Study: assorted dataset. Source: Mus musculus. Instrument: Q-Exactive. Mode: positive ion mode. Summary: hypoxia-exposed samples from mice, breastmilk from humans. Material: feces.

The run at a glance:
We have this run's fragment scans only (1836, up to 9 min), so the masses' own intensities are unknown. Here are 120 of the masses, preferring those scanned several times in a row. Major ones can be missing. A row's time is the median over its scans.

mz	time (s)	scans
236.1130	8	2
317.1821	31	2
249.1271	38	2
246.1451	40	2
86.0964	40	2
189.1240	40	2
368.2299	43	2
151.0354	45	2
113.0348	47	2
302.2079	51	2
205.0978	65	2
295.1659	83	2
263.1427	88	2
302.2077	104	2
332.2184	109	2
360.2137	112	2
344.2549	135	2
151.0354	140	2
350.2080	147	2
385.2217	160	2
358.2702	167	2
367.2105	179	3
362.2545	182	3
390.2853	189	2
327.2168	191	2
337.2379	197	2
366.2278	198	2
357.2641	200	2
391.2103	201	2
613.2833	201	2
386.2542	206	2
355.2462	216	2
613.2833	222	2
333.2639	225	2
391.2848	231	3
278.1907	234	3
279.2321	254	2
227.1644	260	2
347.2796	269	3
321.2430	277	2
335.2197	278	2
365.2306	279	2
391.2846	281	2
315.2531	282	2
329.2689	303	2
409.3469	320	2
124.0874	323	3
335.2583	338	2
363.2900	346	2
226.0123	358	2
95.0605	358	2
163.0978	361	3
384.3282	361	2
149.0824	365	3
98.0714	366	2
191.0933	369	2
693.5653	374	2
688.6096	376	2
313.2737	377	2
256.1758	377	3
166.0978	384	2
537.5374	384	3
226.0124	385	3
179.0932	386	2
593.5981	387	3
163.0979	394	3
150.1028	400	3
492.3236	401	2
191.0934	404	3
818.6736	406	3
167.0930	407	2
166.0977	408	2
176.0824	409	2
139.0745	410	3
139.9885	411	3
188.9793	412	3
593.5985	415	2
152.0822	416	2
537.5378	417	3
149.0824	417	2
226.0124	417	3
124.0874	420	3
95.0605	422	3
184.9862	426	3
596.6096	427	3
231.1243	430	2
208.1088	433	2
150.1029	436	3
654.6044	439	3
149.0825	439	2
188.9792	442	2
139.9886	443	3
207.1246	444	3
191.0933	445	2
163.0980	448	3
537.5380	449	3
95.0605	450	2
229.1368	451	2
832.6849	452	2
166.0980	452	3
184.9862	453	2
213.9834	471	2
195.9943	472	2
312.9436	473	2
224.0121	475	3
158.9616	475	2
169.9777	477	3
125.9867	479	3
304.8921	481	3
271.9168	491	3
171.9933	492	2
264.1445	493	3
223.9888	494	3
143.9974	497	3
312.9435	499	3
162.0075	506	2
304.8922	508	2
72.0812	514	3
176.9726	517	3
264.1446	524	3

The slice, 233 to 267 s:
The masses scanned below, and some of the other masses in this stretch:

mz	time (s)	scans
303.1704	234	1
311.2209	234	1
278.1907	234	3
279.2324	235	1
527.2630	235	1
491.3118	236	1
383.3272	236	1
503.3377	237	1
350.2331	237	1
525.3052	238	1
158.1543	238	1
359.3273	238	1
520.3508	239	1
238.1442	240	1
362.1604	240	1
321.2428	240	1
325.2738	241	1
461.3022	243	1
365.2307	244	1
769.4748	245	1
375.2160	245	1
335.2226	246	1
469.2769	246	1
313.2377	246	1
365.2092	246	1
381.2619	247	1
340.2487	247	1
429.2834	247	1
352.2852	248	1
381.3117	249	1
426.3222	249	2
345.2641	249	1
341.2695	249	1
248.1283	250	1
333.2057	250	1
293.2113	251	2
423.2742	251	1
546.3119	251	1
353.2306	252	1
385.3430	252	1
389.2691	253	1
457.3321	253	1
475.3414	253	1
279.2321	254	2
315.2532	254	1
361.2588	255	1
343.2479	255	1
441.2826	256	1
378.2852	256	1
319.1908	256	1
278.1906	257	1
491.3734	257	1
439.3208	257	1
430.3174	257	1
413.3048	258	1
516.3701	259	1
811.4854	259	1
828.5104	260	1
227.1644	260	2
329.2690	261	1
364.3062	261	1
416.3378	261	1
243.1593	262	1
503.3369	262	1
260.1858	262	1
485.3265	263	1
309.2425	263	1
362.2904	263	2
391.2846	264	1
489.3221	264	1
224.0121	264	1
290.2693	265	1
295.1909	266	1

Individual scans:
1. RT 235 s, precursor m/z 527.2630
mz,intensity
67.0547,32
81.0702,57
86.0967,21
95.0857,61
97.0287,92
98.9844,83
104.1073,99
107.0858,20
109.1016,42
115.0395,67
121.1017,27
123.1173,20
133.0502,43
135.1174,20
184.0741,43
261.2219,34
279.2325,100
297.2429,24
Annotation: Fragments with one fitting formula: 135.1174 C10H15+, 133.0502 C5H9O4+, 123.1173 C9H15+, 121.1017 C9H13+, 115.0395 C5H7O3+, 109.1016 C8H13+, 107.0858 C8H11+, 104.1073 C5H14NO+, 97.0287 C5H5O2+, 95.0857 C7H11+, 86.0967 C5H12N+, 81.0702 C6H9+, 67.0547 C5H7+.

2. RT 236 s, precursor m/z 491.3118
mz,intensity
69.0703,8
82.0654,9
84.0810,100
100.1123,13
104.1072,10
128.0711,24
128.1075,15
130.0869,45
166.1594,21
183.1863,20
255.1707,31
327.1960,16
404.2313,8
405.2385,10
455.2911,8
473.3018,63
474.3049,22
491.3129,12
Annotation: Best ion formula, uncertain: C27H43N2O6+. (p = 0.77).
Peak assignments:
69.0703: C5H9+
82.0654: C5H8N+
84.0810: C5H10N+
100.1123: C6H14N+
104.1072: C5H14NO+
128.0711: C6H10NO2+
128.1075: C7H14NO+
130.0869: C6H12NO2+
166.1594: C11H20N+
183.1863: C11H23N2+
255.1707: C13H23N2O3+
327.1960: C21H27O3+
405.2385: C22H33N2O5+ (C5H10O lost)
455.2911: C27H39N2O4+ (2 H2O lost)
473.3018: C27H41N2O5+ (H2O lost)
491.3129: C27H43N2O6+ (precursor)

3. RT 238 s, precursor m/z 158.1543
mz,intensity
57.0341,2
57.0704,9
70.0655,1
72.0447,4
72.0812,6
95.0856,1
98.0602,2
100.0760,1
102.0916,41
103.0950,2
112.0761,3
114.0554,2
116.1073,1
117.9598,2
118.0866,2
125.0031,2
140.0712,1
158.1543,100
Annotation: Ion C9H20NO+, likely [M+H]+ of C9H19NO; structure open. (p = 0.92).
Peak assignments:
57.0341: C3H5O+
57.0704: C4H9+
72.0447: C3H6NO+ (C6H14 lost)
72.0812: C4H10N+ (C5H10O lost)
102.0916: C5H12NO+ (C4H8 lost)
158.1543: C9H20NO+ (precursor)

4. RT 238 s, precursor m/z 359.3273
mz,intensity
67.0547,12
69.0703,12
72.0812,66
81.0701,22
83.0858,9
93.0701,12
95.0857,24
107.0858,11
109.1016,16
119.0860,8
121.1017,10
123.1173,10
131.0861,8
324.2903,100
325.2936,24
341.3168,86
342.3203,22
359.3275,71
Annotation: Ion C20H43N2O3+, likely [M+H]+ of C20H42N2O3; structure open. (p = 0.96).
Peak assignments:
67.0547: C5H7+
69.0703: C5H9+
72.0812: C4H10N+
81.0701: C6H9+
83.0858: C6H11+
93.0701: C7H9+
95.0857: C7H11+
107.0858: C8H11+
109.1016: C8H13+
119.0860: C9H11+
121.1017: C9H13+
123.1173: C9H15+
131.0861: C10H11+
324.2903: C20H38NO2+ (H2O + NH3 lost)
341.3168: C20H41N2O2+ (H2O lost)
359.3275: C20H43N2O3+ (precursor)
Ranked candidates for C20H42N2O3 [M+H]+:
NCCCCNC(=O)CCCCCCCCC(O)CCCCCCO (in silico) 0.09
NCCCCNC(=O)CCCCCCCC(O)CCCCCCCO (in silico) 0.07
other 0.84

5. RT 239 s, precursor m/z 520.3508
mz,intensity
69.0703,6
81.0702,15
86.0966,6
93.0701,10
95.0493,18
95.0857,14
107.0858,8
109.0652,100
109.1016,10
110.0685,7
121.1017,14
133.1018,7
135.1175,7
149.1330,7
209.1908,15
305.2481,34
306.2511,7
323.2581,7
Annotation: Fragments with one fitting formula: 149.1330 C11H17+, 135.1175 C10H15+, 133.1018 C10H13+, 121.1017 C9H13+, 109.1016 C8H13+, 109.0652 C7H9O+, 107.0858 C8H11+, 95.0857 C7H11+, 95.0493 C6H7O+, 93.0701 C7H9+, 86.0966 C5H12N+, 81.0702 C6H9+, 69.0703 C5H9+.

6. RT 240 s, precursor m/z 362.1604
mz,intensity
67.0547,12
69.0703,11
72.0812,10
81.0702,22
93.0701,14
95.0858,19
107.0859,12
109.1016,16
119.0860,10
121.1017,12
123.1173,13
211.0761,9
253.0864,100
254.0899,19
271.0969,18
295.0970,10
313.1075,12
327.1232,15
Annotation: Ion C19H24NO6+, likely [M+NH4]+ of C19H20O6; structure open. (p = 0.94).
Peak assignments:
67.0547: C5H7+
69.0703: C5H9+
81.0702: C6H9+
93.0701: C7H9+
95.0858: C7H11+
107.0859: C8H11+
109.1016: C8H13+
119.0860: C9H11+
121.1017: C9H13+
123.1173: C9H15+
211.0761: C14H11O2+
253.0864: C16H13O3+
271.0969: C16H15O4+ (C3H9NO2 lost)
295.0970: C18H15O4+
313.1075: C18H17O5+
327.1232: C19H19O5+ (H2O + NH3 lost)

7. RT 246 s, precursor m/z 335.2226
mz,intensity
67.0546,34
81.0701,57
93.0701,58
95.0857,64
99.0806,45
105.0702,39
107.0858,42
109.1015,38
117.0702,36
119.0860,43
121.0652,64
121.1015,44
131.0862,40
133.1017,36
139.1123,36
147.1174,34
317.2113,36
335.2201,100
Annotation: Formula C20H30O4, ion [M+H]+. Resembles 7-hydroxy-1,4a-dimethyl-9-oxo-7-propan-2-yl-2,3,4,4b,5,6,10,10a-octahydrophenanthrene-1-carboxylic acid (CC(C)C1(O)C=C2C(=O)CC3C(C)(C(=O)O)CCCC3(C)C2CC1) but not peak for peak; possibly an isomer.
Peak assignments:
67.0546: C5H7+
81.0701: C6H9+
93.0701: C7H9+
95.0857: C7H11+
105.0702: C8H9+
107.0858: C8H11+
109.1015: C8H13+
117.0702: C9H9+
119.0860: C9H11+
121.0652: C8H9O+
121.1015: C9H13+
131.0862: C10H11+
133.1017: C10H13+
147.1174: C11H15+
335.2201: C20H31O4+ (precursor)

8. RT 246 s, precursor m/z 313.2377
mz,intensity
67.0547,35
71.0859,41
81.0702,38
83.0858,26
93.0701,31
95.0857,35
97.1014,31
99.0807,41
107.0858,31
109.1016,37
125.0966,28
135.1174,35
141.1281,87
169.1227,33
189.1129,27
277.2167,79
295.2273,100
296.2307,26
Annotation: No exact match. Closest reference: FA 18:2;O ([M+H]+ 297.2424), shifted by +15.9949 (+O). So [M+H]+ of C18H32O4. Treat the relationship as a lead only.
Peak assignments:
67.0547: C5H7+
71.0859: C5H11+
81.0702: C6H9+
83.0858: C6H11+
93.0701: C7H9+
95.0857: C7H11+
97.1014: C7H13+
99.0807: C6H11O+
107.0858: C8H11+
109.1016: C8H13+
125.0966: C8H13O+
135.1174: C10H15+
169.1227: C10H17O2+
277.2167: C18H29O2+ (2 H2O lost)
295.2273: C18H31O3+ (H2O lost)

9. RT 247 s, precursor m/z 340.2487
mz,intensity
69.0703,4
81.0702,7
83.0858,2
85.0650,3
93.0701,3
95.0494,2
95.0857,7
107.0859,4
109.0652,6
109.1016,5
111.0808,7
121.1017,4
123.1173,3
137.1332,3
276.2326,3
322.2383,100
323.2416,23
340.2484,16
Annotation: Ion C19H34NO4+, likely [M+H]+ of C19H33NO4; structure open. (p = 0.90).
Peak assignments:
81.0702: C6H9+
95.0857: C7H11+
109.0652: C7H9O+
109.1016: C8H13+
111.0808: C7H11O+
121.1017: C9H13+
322.2383: C19H32NO3+ (H2O lost)
340.2484: C19H34NO4+ (precursor)

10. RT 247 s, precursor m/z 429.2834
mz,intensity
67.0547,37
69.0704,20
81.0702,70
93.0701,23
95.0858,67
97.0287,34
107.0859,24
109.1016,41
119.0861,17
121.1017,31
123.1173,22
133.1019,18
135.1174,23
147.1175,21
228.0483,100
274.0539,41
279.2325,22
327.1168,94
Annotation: Fragments with one fitting formula: 147.1175 C11H15+, 135.1174 C10H15+, 133.1019 C10H13+, 123.1173 C9H15+, 121.1017 C9H13+, 119.0861 C9H11+, 109.1016 C8H13+, 107.0859 C8H11+, 97.0287 C5H5O2+, 95.0858 C7H11+, 93.0701 C7H9+, 81.0702 C6H9+, 69.0704 C5H9+, 67.0547 C5H7+.

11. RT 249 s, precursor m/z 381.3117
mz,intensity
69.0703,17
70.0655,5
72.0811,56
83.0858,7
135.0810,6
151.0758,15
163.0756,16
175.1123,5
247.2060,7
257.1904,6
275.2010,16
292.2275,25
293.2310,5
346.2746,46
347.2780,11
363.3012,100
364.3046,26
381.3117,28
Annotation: Ion C22H41N2O3+, likely [M+H]+ of C22H40N2O3; structure open. (p = 0.94).
Peak assignments:
69.0703: C5H9+
70.0655: C4H8N+
72.0811: C4H10N+
83.0858: C6H11+
135.0810: C9H11O+
151.0758: C9H11O2+
163.0756: C10H11O2+
175.1123: C12H15O+
247.2060: C17H27O+
292.2275: C18H30NO2+ (C4H11NO lost)
346.2746: C22H36NO2+ (H2O + NH3 lost)
363.3012: C22H39N2O2+ (H2O lost)
381.3117: C22H41N2O3+ (precursor)

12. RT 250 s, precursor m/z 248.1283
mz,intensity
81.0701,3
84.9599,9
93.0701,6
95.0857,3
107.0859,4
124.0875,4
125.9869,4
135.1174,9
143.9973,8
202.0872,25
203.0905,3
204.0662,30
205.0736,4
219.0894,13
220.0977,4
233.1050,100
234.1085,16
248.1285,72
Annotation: Ion C14H18NO3+, likely [M+H]+ of C14H17NO3; structure open. (p = 0.93).
Peak assignments:
93.0701: C7H9+
107.0859: C8H11+
135.1174: C10H15+
202.0872: C12H12NO2+ (C2H6O lost)
204.0662: C11H10NO3+ (C3H8 lost)
219.0894: C12H13NO3+•
220.0977: C12H14NO3+ (C2H4 lost)
233.1050: C13H15NO3+•
248.1285: C14H18NO3+ (precursor)

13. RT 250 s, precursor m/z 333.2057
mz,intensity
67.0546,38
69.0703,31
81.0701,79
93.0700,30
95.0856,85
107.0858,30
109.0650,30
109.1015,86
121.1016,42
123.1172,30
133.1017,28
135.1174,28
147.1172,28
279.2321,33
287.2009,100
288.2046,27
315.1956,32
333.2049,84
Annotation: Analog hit: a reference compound | CC1CCC2(CO)C(C(=O)O)=CCCC2C1(C)CCC(CO)CCO | [M+H-2H2O]+ | delta +13.9793 | +O -H2. That gives C20H29O4+. The link is tentative.
Peak assignments:
67.0546: C5H7+
69.0703: C5H9+
81.0701: C6H9+
93.0700: C7H9+
95.0856: C7H11+
107.0858: C8H11+
109.0650: C7H9O+
109.1015: C8H13+
121.1016: C9H13+
123.1172: C9H15+
133.1017: C10H13+
135.1174: C10H15+
147.1172: C11H15+
287.2009: C19H27O2+ (CH2O2 lost)
315.1956: C20H27O3+ (H2O lost)
333.2049: C20H29O4+ (precursor)

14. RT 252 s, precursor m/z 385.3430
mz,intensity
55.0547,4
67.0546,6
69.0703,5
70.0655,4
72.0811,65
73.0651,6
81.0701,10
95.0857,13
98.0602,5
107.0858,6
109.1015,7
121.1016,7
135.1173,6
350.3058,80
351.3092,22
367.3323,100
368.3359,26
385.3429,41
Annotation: Ion C22H45N2O3+, likely [M+H]+ of C22H44N2O3; structure open. (p = 0.98).
Peak assignments:
55.0547: C4H7+
67.0546: C5H7+
69.0703: C5H9+
70.0655: C4H8N+
72.0811: C4H10N+
73.0651: C4H9O+
81.0701: C6H9+
95.0857: C7H11+
98.0602: C5H8NO+
107.0858: C8H11+
109.1015: C8H13+
121.1016: C9H13+
135.1173: C10H15+
350.3058: C22H40NO2+ (H2O + NH3 lost)
367.3323: C22H43N2O2+ (H2O lost)
385.3429: C22H45N2O3+ (precursor)

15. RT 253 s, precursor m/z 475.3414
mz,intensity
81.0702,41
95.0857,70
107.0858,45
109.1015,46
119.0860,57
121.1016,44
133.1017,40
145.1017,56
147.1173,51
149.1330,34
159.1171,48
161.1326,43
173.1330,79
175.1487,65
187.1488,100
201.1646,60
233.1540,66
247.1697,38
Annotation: Level 3: related to the [M+H]+ ion of ilexgeninA, CC1CCC2(C(=O)O)CCC3(C)C(=CCC4C5(C)CCC(O)C(C)(C(=O)O)C5CCC43C)C2C1(C)O, with -CO (-27.9949 Da). Likely C29H46O5, observed as [M+H]+. The scaffold is a hypothesis.
Peak assignments:
81.0702: C6H9+
95.0857: C7H11+
107.0858: C8H11+
109.1015: C8H13+
119.0860: C9H11+
121.1016: C9H13+
133.1017: C10H13+
145.1017: C11H13+
147.1173: C11H15+
149.1330: C11H17+
159.1171: C12H15+
161.1326: C12H17+
173.1330: C13H17+
175.1487: C13H19+
187.1488: C14H19+
201.1646: C15H21+
247.1697: C16H23O2+

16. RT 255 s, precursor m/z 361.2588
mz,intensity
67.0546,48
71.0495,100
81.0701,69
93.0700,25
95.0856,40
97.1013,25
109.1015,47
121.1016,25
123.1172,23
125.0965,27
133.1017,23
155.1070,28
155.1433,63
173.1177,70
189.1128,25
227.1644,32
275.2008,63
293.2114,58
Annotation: A weak lead: FA 18:1;O4 methyl ester, C19H36O6, [M+H]+. (p = 0.57).
Peak assignments:
67.0546: C5H7+
71.0495: C4H7O+
81.0701: C6H9+
93.0700: C7H9+
95.0856: C7H11+
97.1013: C7H13+
109.1015: C8H13+
121.1016: C9H13+
123.1172: C9H15+
125.0965: C8H13O+
133.1017: C10H13+
155.1070: C9H15O2+
155.1433: C10H19O+
173.1177: C9H17O3+
189.1128: C9H17O4+
227.1644: C13H23O3+
275.2008: C18H27O2+
293.2114: C18H29O3+

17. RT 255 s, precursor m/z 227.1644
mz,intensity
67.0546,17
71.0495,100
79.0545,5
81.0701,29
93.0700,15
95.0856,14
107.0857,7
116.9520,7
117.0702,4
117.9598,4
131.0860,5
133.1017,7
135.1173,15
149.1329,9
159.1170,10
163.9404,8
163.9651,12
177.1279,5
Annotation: Composition C13H23O3+; not identified further. (p = 1.00).
Peak assignments:
67.0546: C5H7+
71.0495: C4H7O+
79.0545: C6H7+
81.0701: C6H9+
93.0700: C7H9+
95.0856: C7H11+
107.0857: C8H11+
117.0702: C9H9+
131.0860: C10H11+
133.1017: C10H13+
135.1173: C10H15+ (C3H8O3 lost)
149.1329: C11H17+ (C2H6O3 lost)
159.1170: C12H15+
177.1279: C12H17O+

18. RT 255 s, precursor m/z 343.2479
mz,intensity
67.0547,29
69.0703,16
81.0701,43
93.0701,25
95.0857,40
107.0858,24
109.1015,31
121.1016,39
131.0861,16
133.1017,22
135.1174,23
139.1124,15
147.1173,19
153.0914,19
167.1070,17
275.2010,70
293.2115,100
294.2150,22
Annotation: Appears at about the same time as scan 16, and the two masses fit one molecule, C19H36O6, as [M+H]+ there and [M+H-H2O]+ here. The ion is then C19H35O5+.
Peak assignments:
67.0547: C5H7+
69.0703: C5H9+
81.0701: C6H9+
93.0701: C7H9+
95.0857: C7H11+
107.0858: C8H11+
109.1015: C8H13+
121.1016: C9H13+
131.0861: C10H11+
133.1017: C10H13+
135.1174: C10H15+
139.1124: C9H15O+
147.1173: C11H15+
153.0914: C9H13O2+
167.1070: C10H15O2+
275.2010: C18H27O2+
293.2115: C18H29O3+
Ranked candidates for C19H34O5 [M+H]+:
13-Hydroxy-9-methoxy-10-oxo-11-octadecenoic acid, CCCCCC(O)C=CC(=O)C(CCCCCCCC(=O)O)OC 0.09
other 0.91

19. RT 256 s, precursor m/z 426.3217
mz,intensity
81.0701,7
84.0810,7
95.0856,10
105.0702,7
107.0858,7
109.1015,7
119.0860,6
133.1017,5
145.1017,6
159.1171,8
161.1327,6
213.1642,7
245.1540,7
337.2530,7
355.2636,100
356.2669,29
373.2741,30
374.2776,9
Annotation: Composition C24H44NO5+; not identified further. (p = 1.00). Class: Steroids and steroid derivatives.
Peak assignments:
81.0701: C6H9+
95.0856: C7H11+
105.0702: C8H9+
107.0858: C8H11+
109.1015: C8H13+
119.0860: C9H11+
133.1017: C10H13+
145.1017: C11H13+
159.1171: C12H15+
161.1327: C12H17+
213.1642: C16H21+
337.2530: C24H33O+
355.2636: C24H35O2+
373.2741: C24H37O3+ (2 H2O + NH3 lost)

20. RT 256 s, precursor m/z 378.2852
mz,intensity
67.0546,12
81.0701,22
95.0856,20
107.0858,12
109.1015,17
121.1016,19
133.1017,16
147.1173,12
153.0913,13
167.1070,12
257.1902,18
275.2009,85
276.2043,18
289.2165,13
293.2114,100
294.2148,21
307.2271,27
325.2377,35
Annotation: Comes out with scan 16, and the two masses fit one molecule, C19H36O6, as [M+H]+ there and [M+NH4]+ here. That would make the ion C19H40NO6+.
Peak assignments:
67.0546: C5H7+
81.0701: C6H9+
95.0856: C7H11+
107.0858: C8H11+
109.1015: C8H13+
121.1016: C9H13+
133.1017: C10H13+
147.1173: C11H15+
153.0913: C9H13O2+
167.1070: C10H15O2+
275.2009: C18H27O2+
289.2165: C19H29O2+
293.2114: C18H29O3+
307.2271: C19H31O3+
325.2377: C19H33O4+ (2 H2O + NH3 lost)

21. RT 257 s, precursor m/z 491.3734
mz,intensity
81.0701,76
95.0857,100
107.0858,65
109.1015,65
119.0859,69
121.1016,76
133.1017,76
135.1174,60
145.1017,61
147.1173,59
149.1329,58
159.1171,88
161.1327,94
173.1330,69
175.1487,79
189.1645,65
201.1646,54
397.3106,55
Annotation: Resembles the [M+H-H2O]+ spectrum of Panaxatriol (CC1(C)CCCC(C)(C2CCC3(C)C2C(O)CC2C4(C)CCC(O)C(C)(C)C4C(O)CC23C)O1, m/z 459.3833); the precursor differs by +O2. Ion formula C30H51O5+. Probably two more oxygens; the site is not known. The link is tentative.
Peak assignments:
81.0701: C6H9+
95.0857: C7H11+
107.0858: C8H11+
109.1015: C8H13+
119.0859: C9H11+
121.1016: C9H13+
133.1017: C10H13+
135.1174: C10H15+
145.1017: C11H13+
147.1173: C11H15+
149.1329: C11H17+
159.1171: C12H15+
161.1327: C12H17+
173.1330: C13H17+
175.1487: C13H19+
189.1645: C14H21+
201.1646: C15H21+

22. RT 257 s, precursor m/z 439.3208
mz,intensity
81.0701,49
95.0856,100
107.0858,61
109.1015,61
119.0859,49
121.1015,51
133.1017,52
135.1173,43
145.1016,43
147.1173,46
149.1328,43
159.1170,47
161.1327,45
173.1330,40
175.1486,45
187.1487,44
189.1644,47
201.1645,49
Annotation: Elutes with scan 15, and together they fit one molecule, C29H46O5, as [M+H]+ there and [M+H-2H2O]+ here. The ion is then C29H43O3+.
Peak assignments:
81.0701: C6H9+
95.0856: C7H11+
107.0858: C8H11+
109.1015: C8H13+
119.0859: C9H11+
121.1015: C9H13+
133.1017: C10H13+
135.1173: C10H15+
145.1016: C11H13+
147.1173: C11H15+
149.1328: C11H17+
159.1170: C12H15+
161.1327: C12H17+
173.1330: C13H17+
175.1486: C13H19+
187.1487: C14H19+
189.1644: C14H21+
201.1645: C15H21+

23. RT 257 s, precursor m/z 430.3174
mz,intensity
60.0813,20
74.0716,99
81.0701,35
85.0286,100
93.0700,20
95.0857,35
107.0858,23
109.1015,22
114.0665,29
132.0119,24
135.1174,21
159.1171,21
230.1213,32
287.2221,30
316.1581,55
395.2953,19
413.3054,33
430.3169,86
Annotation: Level 3: CAR 16:1;O2 | C23H43NO6 | [M+H]+.
Peak assignments:
60.0813: C3H10N+
81.0701: C6H9+
85.0286: C4H5O2+
93.0700: C7H9+
95.0857: C7H11+
107.0858: C8H11+
109.1015: C8H13+
135.1174: C10H15+
159.1171: C12H15+
287.2221: C16H31O4+
430.3169: C23H44NO6+ (precursor)

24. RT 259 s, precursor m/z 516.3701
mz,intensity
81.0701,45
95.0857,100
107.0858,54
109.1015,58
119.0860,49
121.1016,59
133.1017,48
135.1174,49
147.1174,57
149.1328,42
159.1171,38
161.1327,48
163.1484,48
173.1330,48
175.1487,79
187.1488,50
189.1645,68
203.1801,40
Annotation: Composition C31H50NO5+; not identified further. Another ion of the same compound would help confirm this. (p = 0.91).
Peak assignments:
81.0701: C6H9+
95.0857: C7H11+
107.0858: C8H11+
109.1015: C8H13+
119.0860: C9H11+
121.1016: C9H13+
133.1017: C10H13+
135.1174: C10H15+
147.1174: C11H15+
149.1328: C11H17+
159.1171: C12H15+
161.1327: C12H17+
163.1484: C12H19+
173.1330: C13H17+
175.1487: C13H19+
187.1488: C14H19+
189.1645: C14H21+
203.1801: C15H23+

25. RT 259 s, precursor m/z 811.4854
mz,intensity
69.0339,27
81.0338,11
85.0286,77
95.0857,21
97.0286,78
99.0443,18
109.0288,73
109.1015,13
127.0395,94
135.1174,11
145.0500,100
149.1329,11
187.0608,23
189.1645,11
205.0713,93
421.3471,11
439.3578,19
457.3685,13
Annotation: Ion C43H71O14+, likely [M+H]+ of C43H70O14; structure open. (p = 0.99).
Peak assignments:
69.0339: C4H5O+
81.0338: C5H5O+
85.0286: C4H5O2+
95.0857: C7H11+
97.0286: C5H5O2+
99.0443: C5H7O2+
109.0288: C6H5O2+
109.1015: C8H13+
127.0395: C6H7O3+
135.1174: C10H15+
145.0500: C6H9O4+
149.1329: C11H17+
187.0608: C8H11O5+
189.1645: C14H21+
205.0713: C8H13O6+
421.3471: C30H45O+
439.3578: C30H47O2+
457.3685: C30H49O3+

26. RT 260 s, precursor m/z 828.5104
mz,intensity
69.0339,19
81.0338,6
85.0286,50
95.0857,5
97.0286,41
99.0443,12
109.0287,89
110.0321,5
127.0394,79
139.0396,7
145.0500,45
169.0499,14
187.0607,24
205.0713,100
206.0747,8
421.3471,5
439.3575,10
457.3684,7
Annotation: Appears at about the same time as scan 25, and together they fit one molecule, C43H70O14, as [M+H]+ there and [M+NH4]+ here. That would make the ion C43H74NO14+.
Peak assignments:
69.0339: C4H5O+
81.0338: C5H5O+
85.0286: C4H5O2+
95.0857: C7H11+
97.0286: C5H5O2+
99.0443: C5H7O2+
109.0287: C6H5O2+
127.0394: C6H7O3+
139.0396: C7H7O3+
145.0500: C6H9O4+
169.0499: C8H9O4+
187.0607: C8H11O5+
205.0713: C8H13O6+
421.3471: C30H45O+
439.3575: C30H47O2+
457.3684: C30H49O3+

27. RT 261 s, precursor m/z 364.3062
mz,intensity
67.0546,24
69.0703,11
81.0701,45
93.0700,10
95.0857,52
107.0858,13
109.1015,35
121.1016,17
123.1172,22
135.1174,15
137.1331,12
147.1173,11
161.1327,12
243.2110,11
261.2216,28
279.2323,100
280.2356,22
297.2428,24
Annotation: Ion C19H42NO5+, likely [M+NH4]+ of C19H38O5; structure open. (p = 0.99). Class: Fatty Acyls.
Peak assignments:
67.0546: C5H7+
69.0703: C5H9+
81.0701: C6H9+
93.0700: C7H9+
95.0857: C7H11+
107.0858: C8H11+
109.1015: C8H13+
121.1016: C9H13+
123.1172: C9H15+
135.1174: C10H15+
137.1331: C10H17+
147.1173: C11H15+
161.1327: C12H17+
261.2216: C18H29O+
279.2323: C18H31O2+
297.2428: C18H33O3+

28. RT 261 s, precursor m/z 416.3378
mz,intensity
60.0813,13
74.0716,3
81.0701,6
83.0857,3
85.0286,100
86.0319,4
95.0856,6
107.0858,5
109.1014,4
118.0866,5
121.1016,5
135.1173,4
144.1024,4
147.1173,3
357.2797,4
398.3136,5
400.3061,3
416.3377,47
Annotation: acylcarnitine; CAR 16:0;O; C23H45NO5; [M+H]+.
Peak assignments:
60.0813: C3H10N+
81.0701: C6H9+
85.0286: C4H5O2+
95.0856: C7H11+
107.0858: C8H11+
109.1014: C8H13+
118.0866: C5H12NO2+
121.1016: C9H13+
135.1173: C10H15+
416.3377: C23H46NO5+ (precursor)

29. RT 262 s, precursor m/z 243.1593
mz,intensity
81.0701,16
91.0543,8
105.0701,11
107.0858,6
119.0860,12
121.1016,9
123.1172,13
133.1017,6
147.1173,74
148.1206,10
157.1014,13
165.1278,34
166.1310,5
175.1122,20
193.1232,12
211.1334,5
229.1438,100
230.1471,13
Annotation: A weak lead: FA 12:2;O2 methyl ester, C13H22O4, [M+H]+. (p = 0.54).
Peak assignments:
81.0701: C6H9+
91.0543: C7H7+
105.0701: C8H9+
107.0858: C8H11+
119.0860: C9H11+
121.1016: C9H13+
123.1172: C9H15+
133.1017: C10H13+
147.1173: C11H15+
157.1014: C12H13+
165.1278: C11H17O+ (C2H6O3 lost)
175.1122: C12H15O+
193.1232: C12H17O2+
211.1334: C12H19O3+ (CH4O lost)
229.1438: C12H21O4+ (CH2 lost)

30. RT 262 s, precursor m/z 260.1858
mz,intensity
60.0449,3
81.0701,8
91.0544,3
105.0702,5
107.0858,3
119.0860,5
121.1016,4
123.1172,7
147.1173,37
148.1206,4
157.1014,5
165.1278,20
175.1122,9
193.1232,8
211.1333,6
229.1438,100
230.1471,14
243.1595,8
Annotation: Elutes with scan 29, and the two masses fit one molecule, C13H22O4, as [M+H]+ there and [M+NH4]+ here. The ion is then C13H26NO4+.
Peak assignments:
81.0701: C6H9+
105.0702: C8H9+
119.0860: C9H11+
121.1016: C9H13+
123.1172: C9H15+
147.1173: C11H15+
157.1014: C12H13+
165.1278: C11H17O+
175.1122: C12H15O+
193.1232: C12H17O2+
211.1333: C12H19O3+
229.1438: C12H21O4+ (CH5N lost)
243.1595: C13H23O4+ (NH3 lost)

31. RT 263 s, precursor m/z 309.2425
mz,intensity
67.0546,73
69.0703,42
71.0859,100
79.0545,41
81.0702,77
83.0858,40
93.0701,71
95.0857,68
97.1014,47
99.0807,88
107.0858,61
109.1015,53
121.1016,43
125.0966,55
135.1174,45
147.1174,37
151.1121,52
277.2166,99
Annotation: Level 3: related to FA 18:3;O, with +CH2 (+14.0157 Da). Ion C19H33O3+, neutral C19H32O3. Likely change: one more CH2 (methylated form or homolog). The link is tentative.
Peak assignments:
67.0546: C5H7+
69.0703: C5H9+
71.0859: C5H11+
79.0545: C6H7+
81.0702: C6H9+
83.0858: C6H11+
93.0701: C7H9+
95.0857: C7H11+
97.1014: C7H13+
99.0807: C6H11O+
107.0858: C8H11+
109.1015: C8H13+
121.1016: C9H13+
125.0966: C8H13O+
135.1174: C10H15+
147.1174: C11H15+
151.1121: C10H15O+
277.2166: C18H29O2+ (CH4O lost)

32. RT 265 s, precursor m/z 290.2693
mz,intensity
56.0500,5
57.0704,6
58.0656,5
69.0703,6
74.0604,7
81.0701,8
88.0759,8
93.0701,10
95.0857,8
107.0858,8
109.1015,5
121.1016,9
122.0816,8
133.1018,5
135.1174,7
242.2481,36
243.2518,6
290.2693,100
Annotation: Best ion formula, uncertain: C16H36NO3+. (p = 0.56).
Peak assignments:
56.0500: C3H6N+
57.0704: C4H9+
58.0656: C3H8N+
69.0703: C5H9+
74.0604: C3H8NO+
81.0701: C6H9+
88.0759: C4H10NO+
93.0701: C7H9+
95.0857: C7H11+
107.0858: C8H11+
109.1015: C8H13+
121.1016: C9H13+
122.0816: C4H12NO3+
133.1018: C10H13+
135.1174: C10H15+
242.2481: C15H32NO+ (CH4O2 lost)
290.2693: C16H36NO3+ (precursor)

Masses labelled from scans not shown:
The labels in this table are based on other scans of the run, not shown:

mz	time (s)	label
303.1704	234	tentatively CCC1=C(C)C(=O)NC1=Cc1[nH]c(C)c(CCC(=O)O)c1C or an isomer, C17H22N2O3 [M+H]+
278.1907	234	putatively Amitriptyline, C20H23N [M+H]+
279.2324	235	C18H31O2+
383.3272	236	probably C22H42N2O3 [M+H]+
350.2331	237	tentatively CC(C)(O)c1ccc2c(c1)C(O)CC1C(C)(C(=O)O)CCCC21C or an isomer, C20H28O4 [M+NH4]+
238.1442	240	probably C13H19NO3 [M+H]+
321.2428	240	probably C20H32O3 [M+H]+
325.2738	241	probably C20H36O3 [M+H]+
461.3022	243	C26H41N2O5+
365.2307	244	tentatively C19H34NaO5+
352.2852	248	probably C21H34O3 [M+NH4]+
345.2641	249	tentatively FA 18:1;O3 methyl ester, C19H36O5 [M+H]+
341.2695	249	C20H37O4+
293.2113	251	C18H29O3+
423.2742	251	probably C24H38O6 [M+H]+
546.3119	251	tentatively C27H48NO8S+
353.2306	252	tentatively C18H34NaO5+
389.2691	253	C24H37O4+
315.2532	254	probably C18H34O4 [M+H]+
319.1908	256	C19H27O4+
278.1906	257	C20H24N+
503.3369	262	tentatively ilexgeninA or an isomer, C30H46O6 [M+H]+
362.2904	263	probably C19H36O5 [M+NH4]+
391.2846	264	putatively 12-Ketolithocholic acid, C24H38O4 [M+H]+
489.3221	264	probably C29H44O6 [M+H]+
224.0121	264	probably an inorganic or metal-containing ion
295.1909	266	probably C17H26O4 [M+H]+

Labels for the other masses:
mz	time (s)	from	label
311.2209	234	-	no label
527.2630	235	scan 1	no label
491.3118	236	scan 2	tentatively C27H43N2O6+
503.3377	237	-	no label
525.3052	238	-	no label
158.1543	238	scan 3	probably C9H19NO [M+H]+
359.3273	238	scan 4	probably C20H42N2O3 [M+H]+
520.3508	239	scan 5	no label
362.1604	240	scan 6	probably C19H20O6 [M+NH4]+
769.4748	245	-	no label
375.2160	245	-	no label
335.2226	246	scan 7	tentatively 7-hydroxy-1,4a-dimethyl-9-oxo-7-propan-2-yl-2,3,4,4b,5,6,10,10a-octahydrophenanthrene-1-carboxylic acid or an isomer, C20H30O4 [M+H]+
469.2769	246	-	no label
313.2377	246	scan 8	probably C18H32O4 [M+H]+
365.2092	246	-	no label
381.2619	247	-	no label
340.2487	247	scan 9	probably C19H33NO4 [M+H]+
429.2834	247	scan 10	no label
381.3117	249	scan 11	probably C22H40N2O3 [M+H]+
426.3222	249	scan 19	C24H44NO5+
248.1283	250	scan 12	probably C14H17NO3 [M+H]+
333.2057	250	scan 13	C20H29O4+
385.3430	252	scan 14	probably C22H44N2O3 [M+H]+
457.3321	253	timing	probably [M+H-H2O]+ of the molecule that gives 475.3414 (C29H46O5)
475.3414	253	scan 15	probably C29H46O5 [M+H]+
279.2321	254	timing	probably [M+H-2H2O]+ of the molecule that gives 315.2532 (C18H34O4)
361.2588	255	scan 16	tentatively FA 18:1;O4 methyl ester, C19H36O6 [M+H]+
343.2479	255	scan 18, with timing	probably [M+H-H2O]+ of the molecule that gives 361.2588 (tentatively FA 18:1;O4 methyl ester)
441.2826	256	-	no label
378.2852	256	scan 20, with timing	probably [M+NH4]+ of the molecule that gives 361.2588 (tentatively FA 18:1;O4 methyl ester)
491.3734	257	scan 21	C30H51O5+
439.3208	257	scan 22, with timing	probably [M+H-2H2O]+ of the molecule that gives 475.3414 (C29H46O5)
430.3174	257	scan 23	CAR 16:1;O2, C23H43NO6 [M+H]+
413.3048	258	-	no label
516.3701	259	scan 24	probably C31H50NO5+
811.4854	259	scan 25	probably C43H70O14 [M+H]+
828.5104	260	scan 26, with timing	probably [M+NH4]+ of the molecule that gives 811.4854 (C43H70O14)
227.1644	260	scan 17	C13H23O3+
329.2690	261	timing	probably [M+H-H2O]+ of the molecule that gives 364.3062 (C19H38O5)
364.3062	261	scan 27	probably C19H38O5 [M+NH4]+
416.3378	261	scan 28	CAR 16:0;O, C23H45NO5 [M+H]+
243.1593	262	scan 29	tentatively FA 12:2;O2 methyl ester, C13H22O4 [M+H]+
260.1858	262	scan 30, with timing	probably [M+NH4]+ of the molecule that gives 243.1593 (tentatively FA 12:2;O2 methyl ester)
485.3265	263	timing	probably [M+H-H2O]+ of the molecule that gives 503.3369 (tentatively ilexgeninA or an isomer)
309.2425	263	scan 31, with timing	probably [M+H-2H2O]+ of the molecule that gives 362.2904 (C19H36O5)
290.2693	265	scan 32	tentatively C16H36NO3+

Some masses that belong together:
- At 253 s, 3 masses probably come from one molecule, C29H46O5: 475.3414 [M+H]+, 457.3321 [M+H-H2O]+ and 439.3208 [M+H-2H2O]+.
- At 254 s, 2 masses probably come from one molecule, C18H34O4: 315.2532 [M+H]+ and 279.2321 [M+H-2H2O]+.
- At 255 s, 3 masses probably come from one molecule, tentatively FA 18:1;O4 methyl ester (C19H36O6): 361.2588 [M+H]+, 378.2852 [M+NH4]+ and 343.2479 [M+H-H2O]+.
- At 259 s, 2 masses probably come from one molecule, C43H70O14: 811.4854 [M+H]+ and 828.5104 [M+NH4]+.
- At 261 s, 2 masses probably come from one molecule, C19H38O5: 364.3062 [M+NH4]+ and 329.2690 [M+H-H2O]+.
- At 262 s, 2 masses probably come from one molecule, tentatively FA 12:2;O2 methyl ester (C13H22O4): 243.1593 [M+H]+ and 260.1858 [M+NH4]+.
- At 262 s, 2 masses probably come from one molecule, tentatively ilexgeninA or an isomer (C30H46O6): 503.3369 [M+H]+ and 485.3265 [M+H-H2O]+.
- At 263 s, 2 masses probably come from one molecule, C19H36O5: 362.2904 [M+NH4]+ and 309.2425 [M+H-2H2O]+.